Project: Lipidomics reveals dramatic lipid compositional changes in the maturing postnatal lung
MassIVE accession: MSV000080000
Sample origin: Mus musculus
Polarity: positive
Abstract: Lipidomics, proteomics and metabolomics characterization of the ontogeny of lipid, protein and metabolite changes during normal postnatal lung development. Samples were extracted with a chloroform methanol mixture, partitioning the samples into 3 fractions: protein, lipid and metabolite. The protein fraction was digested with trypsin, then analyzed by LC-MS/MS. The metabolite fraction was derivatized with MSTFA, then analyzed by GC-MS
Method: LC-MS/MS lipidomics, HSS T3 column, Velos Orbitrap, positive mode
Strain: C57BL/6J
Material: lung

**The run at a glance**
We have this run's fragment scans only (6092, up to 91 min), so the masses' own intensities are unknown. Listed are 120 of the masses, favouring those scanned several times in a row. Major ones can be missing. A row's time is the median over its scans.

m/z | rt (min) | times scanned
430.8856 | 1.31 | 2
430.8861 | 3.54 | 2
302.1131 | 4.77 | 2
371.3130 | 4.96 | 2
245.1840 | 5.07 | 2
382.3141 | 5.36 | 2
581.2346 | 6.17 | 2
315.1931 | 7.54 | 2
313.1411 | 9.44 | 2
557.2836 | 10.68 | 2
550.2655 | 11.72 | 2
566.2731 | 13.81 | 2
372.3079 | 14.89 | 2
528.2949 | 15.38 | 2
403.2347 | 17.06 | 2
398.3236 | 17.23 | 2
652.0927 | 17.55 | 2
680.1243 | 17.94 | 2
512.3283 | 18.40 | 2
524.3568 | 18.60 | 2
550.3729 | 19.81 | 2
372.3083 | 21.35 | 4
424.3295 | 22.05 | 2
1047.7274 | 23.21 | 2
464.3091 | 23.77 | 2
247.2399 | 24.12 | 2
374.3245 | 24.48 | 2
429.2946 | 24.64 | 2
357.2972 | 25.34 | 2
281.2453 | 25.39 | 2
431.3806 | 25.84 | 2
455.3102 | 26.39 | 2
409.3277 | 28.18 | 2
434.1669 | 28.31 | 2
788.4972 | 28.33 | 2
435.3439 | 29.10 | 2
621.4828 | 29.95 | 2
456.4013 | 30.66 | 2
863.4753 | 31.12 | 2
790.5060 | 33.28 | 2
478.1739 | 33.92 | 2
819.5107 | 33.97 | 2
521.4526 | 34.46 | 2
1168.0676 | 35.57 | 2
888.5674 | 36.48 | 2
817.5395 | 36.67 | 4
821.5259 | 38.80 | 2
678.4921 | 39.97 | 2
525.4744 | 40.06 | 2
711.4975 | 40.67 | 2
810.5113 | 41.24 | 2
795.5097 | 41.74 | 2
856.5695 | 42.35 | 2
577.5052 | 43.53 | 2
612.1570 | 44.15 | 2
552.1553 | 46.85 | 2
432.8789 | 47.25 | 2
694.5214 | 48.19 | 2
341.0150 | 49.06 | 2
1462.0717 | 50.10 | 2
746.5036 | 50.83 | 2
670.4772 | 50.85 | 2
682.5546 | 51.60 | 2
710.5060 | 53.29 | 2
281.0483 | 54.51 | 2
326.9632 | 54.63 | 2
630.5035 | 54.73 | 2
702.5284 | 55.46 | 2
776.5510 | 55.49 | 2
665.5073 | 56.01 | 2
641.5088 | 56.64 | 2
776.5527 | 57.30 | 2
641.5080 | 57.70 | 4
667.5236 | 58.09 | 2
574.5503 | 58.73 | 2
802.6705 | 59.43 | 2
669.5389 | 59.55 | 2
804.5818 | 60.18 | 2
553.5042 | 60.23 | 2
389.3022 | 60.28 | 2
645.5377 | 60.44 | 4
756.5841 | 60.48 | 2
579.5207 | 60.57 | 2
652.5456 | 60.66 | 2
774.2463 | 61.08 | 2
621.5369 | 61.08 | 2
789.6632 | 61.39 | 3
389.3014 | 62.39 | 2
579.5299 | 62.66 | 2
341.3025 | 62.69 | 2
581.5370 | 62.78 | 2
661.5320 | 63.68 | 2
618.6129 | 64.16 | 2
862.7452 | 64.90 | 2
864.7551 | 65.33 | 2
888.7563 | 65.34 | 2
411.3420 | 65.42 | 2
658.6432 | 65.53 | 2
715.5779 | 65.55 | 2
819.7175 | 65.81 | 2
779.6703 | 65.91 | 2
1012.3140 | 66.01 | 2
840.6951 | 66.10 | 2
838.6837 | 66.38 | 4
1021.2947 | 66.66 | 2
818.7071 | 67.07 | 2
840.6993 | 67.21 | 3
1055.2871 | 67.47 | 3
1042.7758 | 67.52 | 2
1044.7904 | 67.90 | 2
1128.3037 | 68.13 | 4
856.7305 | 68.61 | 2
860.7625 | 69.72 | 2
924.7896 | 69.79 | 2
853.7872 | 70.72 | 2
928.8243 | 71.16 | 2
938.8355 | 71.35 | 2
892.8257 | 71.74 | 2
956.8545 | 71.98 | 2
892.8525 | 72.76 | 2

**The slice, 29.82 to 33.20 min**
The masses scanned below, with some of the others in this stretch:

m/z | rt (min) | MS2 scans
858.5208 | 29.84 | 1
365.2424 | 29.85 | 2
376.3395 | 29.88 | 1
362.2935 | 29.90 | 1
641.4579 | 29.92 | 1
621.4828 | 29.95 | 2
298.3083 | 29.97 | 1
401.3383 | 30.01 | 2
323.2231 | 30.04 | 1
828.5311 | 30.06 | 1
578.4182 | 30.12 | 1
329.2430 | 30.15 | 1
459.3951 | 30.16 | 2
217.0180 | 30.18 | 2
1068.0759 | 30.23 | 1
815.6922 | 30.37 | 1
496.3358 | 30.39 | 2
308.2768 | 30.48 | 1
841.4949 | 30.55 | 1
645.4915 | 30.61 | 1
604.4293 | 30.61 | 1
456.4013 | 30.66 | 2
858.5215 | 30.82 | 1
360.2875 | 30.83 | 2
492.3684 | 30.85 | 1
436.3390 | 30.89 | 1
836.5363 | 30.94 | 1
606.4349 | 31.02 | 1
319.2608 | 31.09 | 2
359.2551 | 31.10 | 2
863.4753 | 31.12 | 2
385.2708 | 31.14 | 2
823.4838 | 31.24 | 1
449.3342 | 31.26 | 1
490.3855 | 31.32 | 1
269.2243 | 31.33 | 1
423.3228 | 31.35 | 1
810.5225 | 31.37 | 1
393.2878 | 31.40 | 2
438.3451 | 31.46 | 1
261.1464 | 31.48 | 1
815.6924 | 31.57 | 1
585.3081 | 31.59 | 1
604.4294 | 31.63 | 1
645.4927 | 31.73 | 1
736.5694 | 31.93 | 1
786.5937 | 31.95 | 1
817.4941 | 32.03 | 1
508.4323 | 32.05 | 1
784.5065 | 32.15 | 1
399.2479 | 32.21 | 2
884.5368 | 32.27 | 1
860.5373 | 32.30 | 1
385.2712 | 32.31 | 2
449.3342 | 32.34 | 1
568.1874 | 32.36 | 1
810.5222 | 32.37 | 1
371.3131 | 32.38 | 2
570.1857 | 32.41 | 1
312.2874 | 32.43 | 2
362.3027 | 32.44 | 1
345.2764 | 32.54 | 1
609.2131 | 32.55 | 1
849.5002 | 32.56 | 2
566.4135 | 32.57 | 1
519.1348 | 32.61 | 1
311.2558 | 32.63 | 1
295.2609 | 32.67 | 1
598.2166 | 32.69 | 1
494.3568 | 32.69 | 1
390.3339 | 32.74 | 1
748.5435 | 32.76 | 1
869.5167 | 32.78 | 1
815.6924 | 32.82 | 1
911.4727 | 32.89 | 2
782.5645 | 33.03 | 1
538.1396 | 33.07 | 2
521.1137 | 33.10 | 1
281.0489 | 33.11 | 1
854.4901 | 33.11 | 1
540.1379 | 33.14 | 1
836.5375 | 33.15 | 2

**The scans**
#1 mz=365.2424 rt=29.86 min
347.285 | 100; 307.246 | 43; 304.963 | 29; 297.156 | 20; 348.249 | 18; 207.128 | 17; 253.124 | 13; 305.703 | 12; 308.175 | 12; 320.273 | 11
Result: Tentative composition C23H34NaO2+. Another ion of the same compound would help confirm this. Much of the strong signal is not assigned to this ion.

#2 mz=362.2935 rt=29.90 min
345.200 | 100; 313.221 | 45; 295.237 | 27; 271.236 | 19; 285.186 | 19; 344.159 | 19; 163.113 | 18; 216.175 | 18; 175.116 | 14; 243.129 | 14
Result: No confident match or formula.

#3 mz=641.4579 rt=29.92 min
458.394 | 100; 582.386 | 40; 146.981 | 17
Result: Ion C33H67N2NaO6P+, likely [M+Na]+ of C33H67N2O6P; structure open. (p = 0.98).
Annotated peaks:
  146.981: C2H5NaO4P+
  458.394: C28H53NNaO2+
  582.386: C30H58NNaO6P+

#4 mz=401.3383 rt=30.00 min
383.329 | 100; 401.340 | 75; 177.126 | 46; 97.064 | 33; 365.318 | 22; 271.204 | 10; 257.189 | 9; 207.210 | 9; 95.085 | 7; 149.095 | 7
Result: [M+H]+ of C27H44O2; probably 7-alpha-hydroxy-4-cholesten-3-one, CC(C)CCCC(C)C1CCC2C3C(O)CC4=CC(=O)CCC4(C)C3CCC12C or a near isomer. (p = 0.78).
Annotated peaks:
  95.085: C7H11+
  97.064: C6H9O+
  149.095: C10H13O+
  177.126: C12H17O+
  207.210: C15H27+
  257.189: C18H25O+
  271.204: C19H27O+
  365.318: C27H41+
  383.329: C27H43O+
  401.340: C27H45O2+ precursor
Candidates for C27H44O2 [M+H]+, with the chance of each:
  7-alpha-hydroxy-4-cholesten-3-one, CC(C)CCCC(C)C1CCC2C3C(O)CC4=CC(=O)CCC4(C)C3CCC12C (0.47)
  CC(C)CCCC(C)C1CC(O)C2C3CC=C4CC(=O)CCC4(C)C3CCC12C (0.07)
  CC(C)CCCC(C)C1CCC2C3CCC4=CC(=O)CCC4(C)C3C(O)CC12C (0.05)
  CC(C)CCCC(C)C1CCC2C3CC(O)C4=CC(=O)CCC4(C)C3CCC12C (0.05)
  alfacalcidol, C=C1C(=CC=C2CCCC3(C)C2CCC3C(C)CCCC(C)C)CC(O)CC1O (0.04)
  something else (0.32)

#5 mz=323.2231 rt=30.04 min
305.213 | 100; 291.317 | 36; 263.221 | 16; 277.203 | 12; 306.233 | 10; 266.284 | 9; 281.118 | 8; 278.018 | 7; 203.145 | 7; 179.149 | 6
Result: Precursor loses H2O to 305.213.

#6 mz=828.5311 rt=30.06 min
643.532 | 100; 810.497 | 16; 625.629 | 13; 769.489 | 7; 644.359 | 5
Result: Probably PS 38:4;O, C44H78NO11P, as [M+H]+. (p = 0.71).
Annotated peaks:
  810.497: C44H75O11P+•

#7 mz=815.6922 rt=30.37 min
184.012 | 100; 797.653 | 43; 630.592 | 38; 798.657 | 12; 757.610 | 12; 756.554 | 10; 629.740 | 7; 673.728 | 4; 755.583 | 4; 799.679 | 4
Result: Tentative composition C47H96N2O6P+. (p = 0.58).
Annotated peaks:
  630.592: C38H81NO3P+
  673.728: C46H93N2+

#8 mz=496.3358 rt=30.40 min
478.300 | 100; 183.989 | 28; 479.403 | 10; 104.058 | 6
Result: The ion is C24H51NO7P+. This scan alone may not settle the call. Much of the strong signal is not assigned to this ion.

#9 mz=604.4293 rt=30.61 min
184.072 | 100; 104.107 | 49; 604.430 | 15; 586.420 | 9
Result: lysophosphatidylcholine; LPC 24:2; C32H62NO7P; [M+H]+. Double-bond position and branching are not determined.
Annotated peaks:
  104.107: C5H14NO+
  184.072: C5H15NO4P+
  586.420: C32H61NO6P+
  604.430: C32H63NO7P+ precursor

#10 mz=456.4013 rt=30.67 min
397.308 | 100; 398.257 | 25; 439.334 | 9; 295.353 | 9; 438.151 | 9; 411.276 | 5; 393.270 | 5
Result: The ion is C27H54NO4+. This scan alone may not settle the call. Much of the strong signal is not assigned to this ion.

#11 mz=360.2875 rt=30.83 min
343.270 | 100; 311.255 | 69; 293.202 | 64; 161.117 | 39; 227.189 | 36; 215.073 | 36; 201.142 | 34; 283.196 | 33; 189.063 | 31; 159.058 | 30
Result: The ion is C23H38NO2+. This scan alone may not settle the call. Much of the strong signal is not assigned to this ion.

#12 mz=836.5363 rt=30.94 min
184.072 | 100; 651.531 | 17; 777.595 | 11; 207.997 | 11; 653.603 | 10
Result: Ion C46H79NO10P+, likely [M+H]+ of C46H78NO10P; structure open. (p = 0.84).
Annotated peaks:
  184.072: C5H15NO4P+

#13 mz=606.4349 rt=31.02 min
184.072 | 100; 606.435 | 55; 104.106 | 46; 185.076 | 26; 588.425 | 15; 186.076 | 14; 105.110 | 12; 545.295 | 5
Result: Precursor loses H2O to 588.425. Low-mass fragments fit 104.106 C5H14NO+. Commonly read as 104.106 (choline), though other structures fit.

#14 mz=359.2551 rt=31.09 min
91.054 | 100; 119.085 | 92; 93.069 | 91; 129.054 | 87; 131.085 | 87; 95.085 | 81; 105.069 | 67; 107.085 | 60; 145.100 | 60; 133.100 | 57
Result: The ion is C23H35O3+. (p = 1.00).
Annotated peaks:
  91.054: C7H7+
  93.069: C7H9+
  95.085: C7H11+
  105.069: C8H9+
  107.085: C8H11+
  119.085: C9H11+
  129.054: C6H9O3+
  131.085: C10H11+
  133.100: C10H13+
  145.100: C11H13+

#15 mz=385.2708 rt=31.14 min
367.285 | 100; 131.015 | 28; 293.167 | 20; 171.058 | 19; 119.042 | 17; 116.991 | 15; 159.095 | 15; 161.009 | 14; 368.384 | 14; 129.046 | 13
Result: The ion is C25H37O3+. This scan alone may not settle the call. Much of the strong signal is not assigned to this ion.

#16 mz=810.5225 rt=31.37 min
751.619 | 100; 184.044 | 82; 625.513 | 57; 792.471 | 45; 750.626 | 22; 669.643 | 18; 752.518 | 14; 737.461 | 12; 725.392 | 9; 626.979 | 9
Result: Lipid: PS 38:5 (C44H76NO10P, [M+H]+). Sum composition; the individual chains are not resolved.
Annotated peaks:
  184.044: C4H10NO7+
  737.461: C40H68NO9P+•
  752.518: C42H75NO8P+

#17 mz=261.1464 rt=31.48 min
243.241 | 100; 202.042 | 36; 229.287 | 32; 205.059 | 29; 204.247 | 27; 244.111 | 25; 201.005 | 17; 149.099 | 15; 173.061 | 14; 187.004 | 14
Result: Tentative composition C16H21O3+. Another ion of the same compound would help confirm this. Much of the strong signal is not assigned to this ion.

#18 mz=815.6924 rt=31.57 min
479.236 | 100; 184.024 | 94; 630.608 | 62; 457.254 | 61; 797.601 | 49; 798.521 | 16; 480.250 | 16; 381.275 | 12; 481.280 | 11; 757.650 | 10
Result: Tentative composition C47H96N2O6P+. Much of the strong signal is not assigned to this ion.

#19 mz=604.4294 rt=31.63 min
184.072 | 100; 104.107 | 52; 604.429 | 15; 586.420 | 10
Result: [M+H]+ of LPC 24:2, C32H62NO7P (rule-based lipid annotation).
Annotated peaks:
  104.107: C5H14NO+
  184.072: C5H15NO4P+
  586.420: C32H61NO6P+
  604.429: C32H63NO7P+ precursor

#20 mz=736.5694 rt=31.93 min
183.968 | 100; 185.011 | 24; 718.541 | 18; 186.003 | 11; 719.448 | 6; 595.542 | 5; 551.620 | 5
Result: Ranked ion formulas (unconfirmed): C40H84NO6P2+ 0.20.

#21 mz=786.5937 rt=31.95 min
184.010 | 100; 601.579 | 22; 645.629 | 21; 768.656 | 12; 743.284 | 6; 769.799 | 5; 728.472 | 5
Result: Tentative composition C44H85NO8P+.

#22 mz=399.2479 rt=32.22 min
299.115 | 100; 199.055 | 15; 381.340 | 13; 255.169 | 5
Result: The ion is C18H40O7P+. This scan alone may not settle the call. Much of the strong signal is not assigned to this ion.

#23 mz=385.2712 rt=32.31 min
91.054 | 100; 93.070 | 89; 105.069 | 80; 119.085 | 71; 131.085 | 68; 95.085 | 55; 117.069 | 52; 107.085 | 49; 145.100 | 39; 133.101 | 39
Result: The ion is C25H37O3+. (p = 1.00).
Annotated peaks:
  91.054: C7H7+
  93.070: C7H9+
  95.085: C7H11+
  105.069: C8H9+
  107.085: C8H11+
  117.069: C9H9+
  119.085: C9H11+
  131.085: C10H11+
  133.101: C10H13+
  145.100: C11H13+

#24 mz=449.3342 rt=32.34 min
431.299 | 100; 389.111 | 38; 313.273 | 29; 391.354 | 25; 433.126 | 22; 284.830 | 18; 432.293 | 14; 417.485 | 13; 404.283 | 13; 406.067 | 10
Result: Tentative composition C26H45N2O4+. Much of the strong signal is not assigned to this ion.

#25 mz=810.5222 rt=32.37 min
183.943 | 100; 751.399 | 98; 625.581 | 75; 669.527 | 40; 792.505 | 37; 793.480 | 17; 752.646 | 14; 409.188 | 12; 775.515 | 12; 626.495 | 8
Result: Tentative composition C44H77NO10P+. Another ion of the same compound would help confirm this. Much of the strong signal is not assigned to this ion.

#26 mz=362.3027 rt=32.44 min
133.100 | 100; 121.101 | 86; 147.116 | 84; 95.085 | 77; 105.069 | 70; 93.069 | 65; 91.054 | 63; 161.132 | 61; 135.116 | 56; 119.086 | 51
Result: The ion is C23H40NO2+. (p = 0.99).
Annotated peaks:
  91.054: C7H7+
  93.069: C7H9+
  95.085: C7H11+
  105.069: C8H9+
  119.086: C9H11+
  121.101: C9H13+
  133.100: C10H13+
  135.116: C10H15+
  147.116: C11H15+
  161.132: C12H17+

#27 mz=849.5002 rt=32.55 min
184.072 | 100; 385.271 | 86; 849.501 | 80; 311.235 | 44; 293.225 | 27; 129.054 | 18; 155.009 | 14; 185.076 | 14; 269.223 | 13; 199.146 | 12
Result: No annotation.

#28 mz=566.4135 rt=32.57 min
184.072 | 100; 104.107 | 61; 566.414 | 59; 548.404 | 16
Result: Level 3: LPC 21:0 | C29H60NO7P | [M+H]+. The spectrum gives chain length, not branching or attachment site.
Annotated peaks:
  104.107: C5H14NO+
  184.072: C5H15NO4P+
  548.404: C29H59NO6P+
  566.414: C29H61NO7P+ precursor

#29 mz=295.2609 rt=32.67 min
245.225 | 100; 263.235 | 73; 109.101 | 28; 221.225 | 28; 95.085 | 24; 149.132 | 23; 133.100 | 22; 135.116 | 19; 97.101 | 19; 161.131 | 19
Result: The ion is C19H35O2+. (p = 1.00).
Annotated peaks:
  95.085: C7H11+
  97.101: C7H13+
  109.101: C8H13+
  133.100: C10H13+
  135.116: C10H15+
  149.132: C11H17+
  161.131: C12H17+
  221.225: C16H29+
  245.225: C18H29+
  263.235: C18H31O+

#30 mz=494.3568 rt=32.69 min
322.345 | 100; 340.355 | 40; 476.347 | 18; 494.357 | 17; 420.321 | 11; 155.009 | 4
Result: [M+H]+ of LPE O-20:1, C25H52NO6P. (p = 0.91).
Annotated peaks:
  155.009: C3H8O5P+
  322.345: C22H44N+
  340.355: C22H46NO+
  420.321: C22H47NO4P+
  476.347: C25H51NO5P+
  494.357: C25H53NO6P+ precursor

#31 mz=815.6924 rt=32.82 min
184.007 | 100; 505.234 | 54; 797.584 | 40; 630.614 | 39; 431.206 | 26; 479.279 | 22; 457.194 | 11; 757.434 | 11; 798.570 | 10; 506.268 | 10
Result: Tentative composition C47H96N2O6P+.

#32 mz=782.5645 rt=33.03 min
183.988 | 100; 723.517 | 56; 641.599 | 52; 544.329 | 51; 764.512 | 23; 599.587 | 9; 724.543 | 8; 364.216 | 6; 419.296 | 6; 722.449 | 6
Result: Tentative composition C44H81NO8P+. This scan alone may not settle the call.

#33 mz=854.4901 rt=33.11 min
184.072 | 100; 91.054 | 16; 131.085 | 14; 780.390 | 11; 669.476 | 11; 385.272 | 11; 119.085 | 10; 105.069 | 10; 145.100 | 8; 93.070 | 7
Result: Probably PS 42:11, C48H72NO10P, as [M+H]+. (p = 0.79).
Annotated peaks:
  91.054: C7H7+
  93.070: C7H9+
  105.069: C8H9+
  119.085: C9H11+
  131.085: C10H11+
  145.100: C11H13+
  184.072: C5H15NO4P+
  385.272: C25H37O3+

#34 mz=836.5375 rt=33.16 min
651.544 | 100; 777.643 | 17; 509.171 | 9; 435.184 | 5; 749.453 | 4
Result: The ion is C46H79NO10P+. (p = 0.96). Class: Glycerophospholipids. This scan alone may not settle the call.
Annotated peaks:
  651.544: C40H76O4P+

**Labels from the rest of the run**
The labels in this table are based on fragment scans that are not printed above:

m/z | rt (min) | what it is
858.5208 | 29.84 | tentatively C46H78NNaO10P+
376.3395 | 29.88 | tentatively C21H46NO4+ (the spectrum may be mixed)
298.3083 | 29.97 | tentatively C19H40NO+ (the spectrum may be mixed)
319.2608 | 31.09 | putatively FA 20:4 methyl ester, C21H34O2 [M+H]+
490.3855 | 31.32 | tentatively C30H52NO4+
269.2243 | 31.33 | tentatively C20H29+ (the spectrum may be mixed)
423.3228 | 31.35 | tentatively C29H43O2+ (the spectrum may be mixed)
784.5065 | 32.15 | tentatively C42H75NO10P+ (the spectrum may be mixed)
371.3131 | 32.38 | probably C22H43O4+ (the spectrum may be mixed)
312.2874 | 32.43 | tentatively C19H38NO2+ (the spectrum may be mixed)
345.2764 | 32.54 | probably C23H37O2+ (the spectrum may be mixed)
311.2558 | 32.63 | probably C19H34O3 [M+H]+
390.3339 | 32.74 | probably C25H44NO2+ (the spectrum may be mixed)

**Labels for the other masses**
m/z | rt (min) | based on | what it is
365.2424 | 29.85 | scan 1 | tentatively C23H34NaO2+ (the spectrum may be mixed)
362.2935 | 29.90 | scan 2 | no label
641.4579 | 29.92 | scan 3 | probably C33H67N2O6P [M+Na]+
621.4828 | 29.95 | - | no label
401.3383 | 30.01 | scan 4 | likely 7-alpha-hydroxy-4-cholesten-3-one or an isomer, C27H44O2 [M+H]+
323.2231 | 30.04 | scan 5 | no label
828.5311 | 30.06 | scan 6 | likely PS 38:4;O, C44H78NO11P [M+H]+
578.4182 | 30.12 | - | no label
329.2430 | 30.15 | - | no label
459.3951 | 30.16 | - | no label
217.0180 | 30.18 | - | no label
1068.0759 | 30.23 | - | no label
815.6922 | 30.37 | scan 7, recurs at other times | tentatively C47H96N2O6P+ (perhaps background, or a peak's tail)
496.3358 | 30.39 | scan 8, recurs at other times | probably C24H51NO7P+ (the spectrum may be mixed) (perhaps background, or a peak's tail)
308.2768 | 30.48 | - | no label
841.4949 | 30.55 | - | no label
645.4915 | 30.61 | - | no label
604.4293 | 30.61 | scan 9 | LPC 24:2, C32H62NO7P [M+H]+
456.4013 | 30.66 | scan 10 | probably C27H54NO4+ (the spectrum may be mixed)
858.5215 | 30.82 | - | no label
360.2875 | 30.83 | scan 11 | probably C23H38NO2+ (the spectrum may be mixed)
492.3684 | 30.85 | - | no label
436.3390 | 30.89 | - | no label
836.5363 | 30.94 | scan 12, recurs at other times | probably C46H78NO10P [M+H]+ (perhaps background, or a peak's tail)
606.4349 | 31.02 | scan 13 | no label
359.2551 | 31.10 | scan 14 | C23H35O3+
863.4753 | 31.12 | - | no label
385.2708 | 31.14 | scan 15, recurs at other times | probably C25H37O3+ (the spectrum may be mixed) (perhaps background, or a peak's tail)
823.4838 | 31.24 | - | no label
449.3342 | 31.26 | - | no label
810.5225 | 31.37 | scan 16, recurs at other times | PS 38:5, C44H76NO10P [M+H]+ (perhaps background, or a peak's tail)
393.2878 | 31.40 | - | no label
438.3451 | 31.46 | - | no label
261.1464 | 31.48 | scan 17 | tentatively C16H21O3+ (the spectrum may be mixed)
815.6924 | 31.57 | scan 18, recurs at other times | tentatively C47H96N2O6P+ (the spectrum may be mixed) (perhaps background, or a peak's tail)
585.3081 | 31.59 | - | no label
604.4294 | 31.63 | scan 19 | LPC 24:2, C32H62NO7P [M+H]+
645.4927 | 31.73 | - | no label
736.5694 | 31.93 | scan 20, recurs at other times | no label (perhaps background, or a peak's tail)
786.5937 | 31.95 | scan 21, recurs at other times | tentatively C44H85NO8P+ (perhaps background, or a peak's tail)
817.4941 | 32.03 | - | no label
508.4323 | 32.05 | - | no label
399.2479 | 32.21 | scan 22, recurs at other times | probably C18H40O7P+ (the spectrum may be mixed) (perhaps background, or a peak's tail)
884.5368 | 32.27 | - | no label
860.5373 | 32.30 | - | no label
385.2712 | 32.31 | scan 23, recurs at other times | C25H37O3+ (perhaps background, or a peak's tail)
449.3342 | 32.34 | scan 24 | tentatively C26H45N2O4+ (the spectrum may be mixed)
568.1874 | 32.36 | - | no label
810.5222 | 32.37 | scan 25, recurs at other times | tentatively C44H77NO10P+ (the spectrum may be mixed) (perhaps background, or a peak's tail)
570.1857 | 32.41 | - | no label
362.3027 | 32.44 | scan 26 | C23H40NO2+
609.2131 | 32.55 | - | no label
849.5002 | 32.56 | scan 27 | no label
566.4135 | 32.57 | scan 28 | LPC 21:0, C29H60NO7P [M+H]+
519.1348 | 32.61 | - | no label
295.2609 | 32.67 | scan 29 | C19H35O2+
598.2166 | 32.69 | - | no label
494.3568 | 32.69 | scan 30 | LPE O-20:1, C25H52NO6P [M+H]+
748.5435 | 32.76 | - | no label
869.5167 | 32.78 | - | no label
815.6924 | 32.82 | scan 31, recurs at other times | tentatively C47H96N2O6P+ (perhaps background, or a peak's tail)
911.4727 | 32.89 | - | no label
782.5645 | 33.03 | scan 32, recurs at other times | tentatively C44H81NO8P+ (perhaps background, or a peak's tail)
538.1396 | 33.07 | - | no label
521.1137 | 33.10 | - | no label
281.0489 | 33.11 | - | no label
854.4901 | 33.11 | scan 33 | likely PS 42:11, C48H72NO10P [M+H]+
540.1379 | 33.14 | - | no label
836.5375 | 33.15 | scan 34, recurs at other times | probably C46H79NO10P+ (perhaps background, or a peak's tail)